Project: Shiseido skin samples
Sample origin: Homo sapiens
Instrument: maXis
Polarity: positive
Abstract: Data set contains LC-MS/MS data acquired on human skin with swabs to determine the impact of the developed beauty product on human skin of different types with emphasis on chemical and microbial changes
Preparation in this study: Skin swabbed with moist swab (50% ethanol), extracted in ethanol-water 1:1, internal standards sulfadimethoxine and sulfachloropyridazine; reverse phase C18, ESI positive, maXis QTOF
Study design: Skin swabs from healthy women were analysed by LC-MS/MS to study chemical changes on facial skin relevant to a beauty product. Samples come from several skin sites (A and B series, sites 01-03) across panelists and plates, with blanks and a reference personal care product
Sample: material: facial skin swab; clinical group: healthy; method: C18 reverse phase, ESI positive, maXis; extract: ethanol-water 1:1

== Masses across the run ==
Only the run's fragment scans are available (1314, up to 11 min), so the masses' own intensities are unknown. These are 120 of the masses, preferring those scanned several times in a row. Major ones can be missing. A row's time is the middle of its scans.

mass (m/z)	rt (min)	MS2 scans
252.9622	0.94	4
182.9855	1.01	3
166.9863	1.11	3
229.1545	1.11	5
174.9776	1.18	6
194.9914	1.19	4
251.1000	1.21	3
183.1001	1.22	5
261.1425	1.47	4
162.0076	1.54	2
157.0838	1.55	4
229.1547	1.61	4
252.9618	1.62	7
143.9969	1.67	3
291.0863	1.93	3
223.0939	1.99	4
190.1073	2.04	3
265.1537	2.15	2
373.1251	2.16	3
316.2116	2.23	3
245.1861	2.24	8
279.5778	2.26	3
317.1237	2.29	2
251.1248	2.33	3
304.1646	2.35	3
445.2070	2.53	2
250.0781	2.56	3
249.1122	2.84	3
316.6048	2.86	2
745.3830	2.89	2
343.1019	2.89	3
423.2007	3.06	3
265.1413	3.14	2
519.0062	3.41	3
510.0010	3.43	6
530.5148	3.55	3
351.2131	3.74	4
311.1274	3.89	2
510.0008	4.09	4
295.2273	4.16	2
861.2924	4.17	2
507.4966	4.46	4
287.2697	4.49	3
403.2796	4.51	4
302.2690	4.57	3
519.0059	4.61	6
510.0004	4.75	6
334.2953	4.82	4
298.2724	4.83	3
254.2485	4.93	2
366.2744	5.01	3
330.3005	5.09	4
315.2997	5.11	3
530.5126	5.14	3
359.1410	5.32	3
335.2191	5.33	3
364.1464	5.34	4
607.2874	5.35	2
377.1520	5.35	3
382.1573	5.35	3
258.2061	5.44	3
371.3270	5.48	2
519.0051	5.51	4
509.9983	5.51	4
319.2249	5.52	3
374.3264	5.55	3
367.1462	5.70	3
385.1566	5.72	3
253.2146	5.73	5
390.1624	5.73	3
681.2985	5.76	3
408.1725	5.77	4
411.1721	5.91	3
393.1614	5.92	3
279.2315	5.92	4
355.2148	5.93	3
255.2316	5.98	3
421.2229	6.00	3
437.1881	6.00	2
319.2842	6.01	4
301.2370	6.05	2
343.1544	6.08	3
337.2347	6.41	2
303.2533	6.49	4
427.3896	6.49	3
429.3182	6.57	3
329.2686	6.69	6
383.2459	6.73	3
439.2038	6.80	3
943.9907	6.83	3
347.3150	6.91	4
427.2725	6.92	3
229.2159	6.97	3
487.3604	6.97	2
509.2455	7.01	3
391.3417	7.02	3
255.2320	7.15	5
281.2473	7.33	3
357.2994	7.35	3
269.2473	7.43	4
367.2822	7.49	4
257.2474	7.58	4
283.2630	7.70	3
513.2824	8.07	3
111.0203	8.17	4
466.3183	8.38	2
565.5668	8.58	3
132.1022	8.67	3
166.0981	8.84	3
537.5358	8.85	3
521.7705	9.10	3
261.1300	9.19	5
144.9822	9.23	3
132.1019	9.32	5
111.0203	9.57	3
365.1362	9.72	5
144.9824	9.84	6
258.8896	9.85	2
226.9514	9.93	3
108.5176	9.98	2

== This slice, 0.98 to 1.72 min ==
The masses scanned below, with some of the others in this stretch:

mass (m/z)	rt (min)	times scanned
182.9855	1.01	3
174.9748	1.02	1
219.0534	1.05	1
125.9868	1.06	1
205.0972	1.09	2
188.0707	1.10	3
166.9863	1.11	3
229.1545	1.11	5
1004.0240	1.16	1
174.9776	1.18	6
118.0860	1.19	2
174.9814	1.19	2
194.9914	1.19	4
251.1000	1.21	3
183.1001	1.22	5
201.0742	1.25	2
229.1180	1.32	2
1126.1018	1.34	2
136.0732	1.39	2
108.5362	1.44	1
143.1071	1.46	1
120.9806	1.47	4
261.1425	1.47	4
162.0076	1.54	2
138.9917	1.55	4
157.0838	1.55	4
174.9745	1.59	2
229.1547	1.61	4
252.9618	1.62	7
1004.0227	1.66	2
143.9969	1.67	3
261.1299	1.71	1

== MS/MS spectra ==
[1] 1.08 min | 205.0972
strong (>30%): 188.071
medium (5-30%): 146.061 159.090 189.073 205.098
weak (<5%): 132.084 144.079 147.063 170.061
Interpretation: C11H12N2O2, seen as [M+H]+. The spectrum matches Tryptophan, NC(Cc1c[nH]c2ccccc12)C(=O)O (MSI level 2). Ambiguous: O=C(O)CNCc1c[nH]c2ccccc12 fits too.

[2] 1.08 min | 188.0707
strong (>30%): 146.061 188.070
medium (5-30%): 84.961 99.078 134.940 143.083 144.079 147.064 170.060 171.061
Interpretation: Comes out with scan 1, and together they fit one molecule, C11H12N2O2, as [M+H]+ there and [M+H-NH3]+ here. So this ion is probably C11H10NO2+.

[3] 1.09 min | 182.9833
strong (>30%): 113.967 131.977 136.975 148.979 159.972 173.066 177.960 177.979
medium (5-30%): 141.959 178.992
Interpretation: Likely inorganic or metal-containing ion. A better scan would help confirm this. (p = 0.51)

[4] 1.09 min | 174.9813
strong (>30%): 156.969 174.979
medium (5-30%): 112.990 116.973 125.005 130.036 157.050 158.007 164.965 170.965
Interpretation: Likely inorganic or metal-containing ion. A better scan would help confirm this. (p = 0.76)

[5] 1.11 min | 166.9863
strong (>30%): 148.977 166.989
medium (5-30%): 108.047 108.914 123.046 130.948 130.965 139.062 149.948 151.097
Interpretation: Likely inorganic or metal-containing ion. A better scan would help confirm this. (p = 0.71)

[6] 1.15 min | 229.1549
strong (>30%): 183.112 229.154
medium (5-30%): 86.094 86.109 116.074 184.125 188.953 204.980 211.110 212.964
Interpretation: Likely formula C11H20N2O3 ([M+H]+, ion C11H21N2O3+). (p = 0.91) Likely class: Carboxylic acids and derivatives. A better scan would help confirm this.

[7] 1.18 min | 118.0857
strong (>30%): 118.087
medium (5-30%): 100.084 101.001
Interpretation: Best ion formula, uncertain: C5H12NO2+. A better scan would help confirm this.

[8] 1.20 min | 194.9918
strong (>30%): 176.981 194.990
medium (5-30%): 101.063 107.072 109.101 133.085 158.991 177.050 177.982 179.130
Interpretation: Ion formula C6H4NaO6+; adduct and structure open. A better scan would help confirm this.

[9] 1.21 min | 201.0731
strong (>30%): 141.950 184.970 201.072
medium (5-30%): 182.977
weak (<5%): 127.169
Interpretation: Likely inorganic or metal-containing ion. A better scan would help confirm this. (p = 0.76)

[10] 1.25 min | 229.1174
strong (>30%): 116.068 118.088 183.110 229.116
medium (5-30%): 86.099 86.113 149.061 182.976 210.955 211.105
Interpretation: Ion formula C10H17N2O4+; adduct and structure open. A better scan would help confirm this.

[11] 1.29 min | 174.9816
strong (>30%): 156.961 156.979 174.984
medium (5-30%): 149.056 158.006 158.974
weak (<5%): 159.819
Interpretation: Likely inorganic or metal-containing ion. A better scan would help confirm this. (p = 0.76)

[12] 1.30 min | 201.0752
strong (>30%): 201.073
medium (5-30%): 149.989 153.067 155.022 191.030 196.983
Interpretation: Likely inorganic or metal-containing ion. A better scan would help confirm this. (p = 0.68)

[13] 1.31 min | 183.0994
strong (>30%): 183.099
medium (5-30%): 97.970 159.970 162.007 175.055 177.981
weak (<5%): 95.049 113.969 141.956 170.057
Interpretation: Likely inorganic or metal-containing ion. A better scan would help confirm this. (p = 0.74)

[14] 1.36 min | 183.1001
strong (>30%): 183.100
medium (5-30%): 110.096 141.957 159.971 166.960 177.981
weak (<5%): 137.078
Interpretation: Likely inorganic or metal-containing ion. A better scan would help confirm this. (p = 0.78)

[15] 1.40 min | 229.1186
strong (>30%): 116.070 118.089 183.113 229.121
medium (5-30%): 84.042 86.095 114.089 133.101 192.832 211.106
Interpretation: [M+H]+ of C10H16N2O4; a weak lead is Pyroglutamylvaline, CC(C)C(NC(=O)C1CCC(=O)N1)C(=O)O or something close to it. (p = 0.57) Likely class: Carboxylic acids and derivatives. A better scan would help confirm this.

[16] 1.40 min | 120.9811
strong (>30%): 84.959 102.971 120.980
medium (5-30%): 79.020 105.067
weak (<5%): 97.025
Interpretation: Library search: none. Formula: undetermined. Mass differences fit H2O to 102.971, 2 H2O to 84.959.

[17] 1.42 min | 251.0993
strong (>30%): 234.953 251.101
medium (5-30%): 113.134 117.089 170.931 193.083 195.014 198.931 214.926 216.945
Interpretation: Best ion formula, uncertain: C10H16N2NaO4+. This ion alone may not settle the call. Much of the strong signal is not assigned to this ion.

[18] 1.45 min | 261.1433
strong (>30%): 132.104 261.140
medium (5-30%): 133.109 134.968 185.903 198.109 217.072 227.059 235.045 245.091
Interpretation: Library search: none. Formula: undetermined.

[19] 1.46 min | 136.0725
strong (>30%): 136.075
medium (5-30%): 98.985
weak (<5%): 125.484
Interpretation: Best ion formula, uncertain: C6H11NNaO+. This ion alone may not settle the call.

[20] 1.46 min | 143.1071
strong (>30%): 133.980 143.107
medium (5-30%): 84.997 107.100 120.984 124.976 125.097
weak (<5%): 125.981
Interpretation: Likely formula C8H14O2 ([M+H]+, ion C8H15O2+).

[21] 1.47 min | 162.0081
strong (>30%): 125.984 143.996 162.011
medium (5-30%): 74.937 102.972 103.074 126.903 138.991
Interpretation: Likely inorganic or metal-containing ion. A better scan would help confirm this. (p = 0.76)

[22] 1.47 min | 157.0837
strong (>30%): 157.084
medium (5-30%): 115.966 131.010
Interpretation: Likely inorganic or metal-containing ion. A better scan would help confirm this. (p = 0.68)

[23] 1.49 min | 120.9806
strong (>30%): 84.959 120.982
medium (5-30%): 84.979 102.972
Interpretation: Probably not a sample metabolite as such: calcium adduct ion, CaCH5O4+. (p = 0.80)

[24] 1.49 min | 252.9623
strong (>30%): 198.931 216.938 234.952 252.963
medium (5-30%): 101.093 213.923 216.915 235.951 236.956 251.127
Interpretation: Likely inorganic or metal-containing ion. (p = 0.80)

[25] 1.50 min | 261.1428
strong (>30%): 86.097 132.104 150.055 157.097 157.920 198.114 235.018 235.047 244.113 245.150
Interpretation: Assigned ions: 150.055 C8H8NO2+, 86.097 C5H12N+. [M+H]+ of C11H20N2O5; a weak lead is gamma-Glutamylleucine, CC(C)CC(NC(=O)CCC(N)C(=O)O)C(=O)O or something close to it.

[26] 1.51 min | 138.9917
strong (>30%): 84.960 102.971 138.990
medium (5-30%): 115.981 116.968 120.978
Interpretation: Probably not a sample metabolite as such: calcium adduct ion, CaCH7O5+. (p = 0.79)

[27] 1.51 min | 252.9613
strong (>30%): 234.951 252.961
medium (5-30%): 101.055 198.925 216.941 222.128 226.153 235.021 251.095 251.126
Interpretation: Likely inorganic or metal-containing ion. A better scan would help confirm this. (p = 0.75)

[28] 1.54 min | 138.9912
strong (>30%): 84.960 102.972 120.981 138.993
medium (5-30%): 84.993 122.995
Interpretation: Probably not a sample metabolite as such: calcium adduct ion, CaCH7O5+. (p = 0.79)

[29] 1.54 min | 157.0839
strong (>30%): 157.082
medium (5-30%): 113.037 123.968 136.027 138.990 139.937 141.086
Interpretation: Best ion formula, uncertain: C6H14NaO3+. A better scan would help confirm this.

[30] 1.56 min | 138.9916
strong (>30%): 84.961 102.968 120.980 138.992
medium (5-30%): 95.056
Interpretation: Probably not a sample metabolite as such: calcium adduct ion, CaCH7O5+. (p = 0.79)

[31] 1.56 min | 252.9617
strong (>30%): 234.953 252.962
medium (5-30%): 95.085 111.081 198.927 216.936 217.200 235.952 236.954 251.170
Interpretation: Likely inorganic or metal-containing ion. (p = 0.80)

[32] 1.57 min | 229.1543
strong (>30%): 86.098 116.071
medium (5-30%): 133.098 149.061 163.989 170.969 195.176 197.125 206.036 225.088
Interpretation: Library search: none. Ranked ion formulas (unconfirmed): C11H21N2O3+, score 0.14. Small ions: 116.071 C5H10NO2+, 86.098 C5H12N+. Often a marker: 86.098 (leucine or isoleucine immonium); isomers are possible.

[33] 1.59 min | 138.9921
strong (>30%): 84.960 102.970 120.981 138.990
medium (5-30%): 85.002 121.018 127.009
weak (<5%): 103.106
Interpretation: Probably not a sample metabolite as such: calcium adduct ion, CaCH7O5+. (p = 0.79)

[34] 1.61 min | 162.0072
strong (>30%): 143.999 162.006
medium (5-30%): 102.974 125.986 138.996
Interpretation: Likely inorganic or metal-containing ion. A better scan would help confirm this. (p = 0.78)

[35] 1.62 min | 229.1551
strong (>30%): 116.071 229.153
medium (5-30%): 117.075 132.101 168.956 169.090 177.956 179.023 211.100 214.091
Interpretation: Likely formula C11H20N2O3 ([M+H]+, ion C11H21N2O3+). (p = 0.84) Likely class: Carboxylic acids and derivatives.

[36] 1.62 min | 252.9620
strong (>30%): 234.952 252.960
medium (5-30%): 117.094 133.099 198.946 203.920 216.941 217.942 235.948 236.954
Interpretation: Likely inorganic or metal-containing ion. (p = 0.80)

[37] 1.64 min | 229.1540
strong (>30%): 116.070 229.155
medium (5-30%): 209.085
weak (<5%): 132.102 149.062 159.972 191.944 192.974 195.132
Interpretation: Likely formula C11H20N2O3 ([M+H]+, ion C11H21N2O3+). A better scan would help confirm this. (p = 0.86).
Ranked candidates for C11H20N2O3 [M+H]+: Leucylproline, CC(C)CC(N)C(=O)N1CCCC1C(=O)O (0.22) | H-Ile-Pro-OH, CCC(C)C(N)C(=O)N1CCCC1C(=O)O (0.09) | something else (0.69)

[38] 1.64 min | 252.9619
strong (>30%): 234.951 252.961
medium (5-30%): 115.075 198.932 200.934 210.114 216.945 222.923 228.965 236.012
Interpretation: Likely inorganic or metal-containing ion. (p = 0.80)

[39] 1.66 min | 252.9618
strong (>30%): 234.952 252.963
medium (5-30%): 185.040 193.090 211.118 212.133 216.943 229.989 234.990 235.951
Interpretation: Likely inorganic or metal-containing ion. (p = 0.80)

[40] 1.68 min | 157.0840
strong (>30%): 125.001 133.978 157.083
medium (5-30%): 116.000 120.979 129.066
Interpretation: Best ion formula, uncertain: C6H14NaO3+. A better scan would help confirm this.

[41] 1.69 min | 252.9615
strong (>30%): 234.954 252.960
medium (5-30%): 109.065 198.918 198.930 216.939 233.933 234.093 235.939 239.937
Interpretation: Likely inorganic or metal-containing ion. A better scan would help confirm this. (p = 0.78)

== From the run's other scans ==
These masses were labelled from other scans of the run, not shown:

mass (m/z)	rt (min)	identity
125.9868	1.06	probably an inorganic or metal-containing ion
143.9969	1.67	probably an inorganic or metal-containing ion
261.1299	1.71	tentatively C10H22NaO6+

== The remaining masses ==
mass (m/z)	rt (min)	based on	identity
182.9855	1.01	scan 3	probably an inorganic or metal-containing ion
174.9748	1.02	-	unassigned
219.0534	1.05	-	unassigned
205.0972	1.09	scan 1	putatively Tryptophan or an isomer, C11H12N2O2 [M+H]+
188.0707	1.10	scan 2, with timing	probably [M+H-NH3]+ of the molecule that gives 205.0972 (putatively Tryptophan or an isomer)
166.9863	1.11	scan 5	probably an inorganic or metal-containing ion
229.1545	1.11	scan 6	probably C11H20N2O3 [M+H]+
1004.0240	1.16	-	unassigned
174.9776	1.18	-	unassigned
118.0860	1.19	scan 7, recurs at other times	tentatively C5H12NO2+ (perhaps background, or a peak's tail)
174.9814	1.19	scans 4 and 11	probably an inorganic or metal-containing ion
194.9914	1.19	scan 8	probably C6H4NaO6+
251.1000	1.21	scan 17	tentatively C10H16N2NaO4+ (the spectrum may be mixed)
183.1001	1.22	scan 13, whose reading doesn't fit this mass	unassigned
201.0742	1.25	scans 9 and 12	probably an inorganic or metal-containing ion
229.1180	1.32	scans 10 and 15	tentatively Pyroglutamylvaline or an isomer, C10H16N2O4 [M+H]+
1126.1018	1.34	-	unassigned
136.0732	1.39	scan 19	tentatively C6H11NNaO+
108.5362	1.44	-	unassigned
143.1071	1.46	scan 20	probably C8H14O2 [M+H]+
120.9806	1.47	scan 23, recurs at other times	probably a calcium adduct ion (perhaps background, or a peak's tail)
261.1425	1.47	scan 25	tentatively gamma-Glutamylleucine or an isomer, C11H20N2O5 [M+H]+
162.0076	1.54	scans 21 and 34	probably an inorganic or metal-containing ion
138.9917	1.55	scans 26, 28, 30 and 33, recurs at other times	probably a calcium adduct ion (perhaps background, or a peak's tail)
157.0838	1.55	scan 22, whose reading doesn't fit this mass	unassigned
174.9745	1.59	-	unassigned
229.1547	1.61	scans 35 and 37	probably C11H20N2O3 [M+H]+
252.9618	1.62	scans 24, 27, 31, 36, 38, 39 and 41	probably an inorganic or metal-containing ion
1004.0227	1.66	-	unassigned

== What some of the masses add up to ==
- At 1.09 min, 2 masses probably come from one molecule, putatively Tryptophan or an isomer (C11H12N2O2): 205.0972 [M+H]+ and 188.0707 [M+H-NH3]+.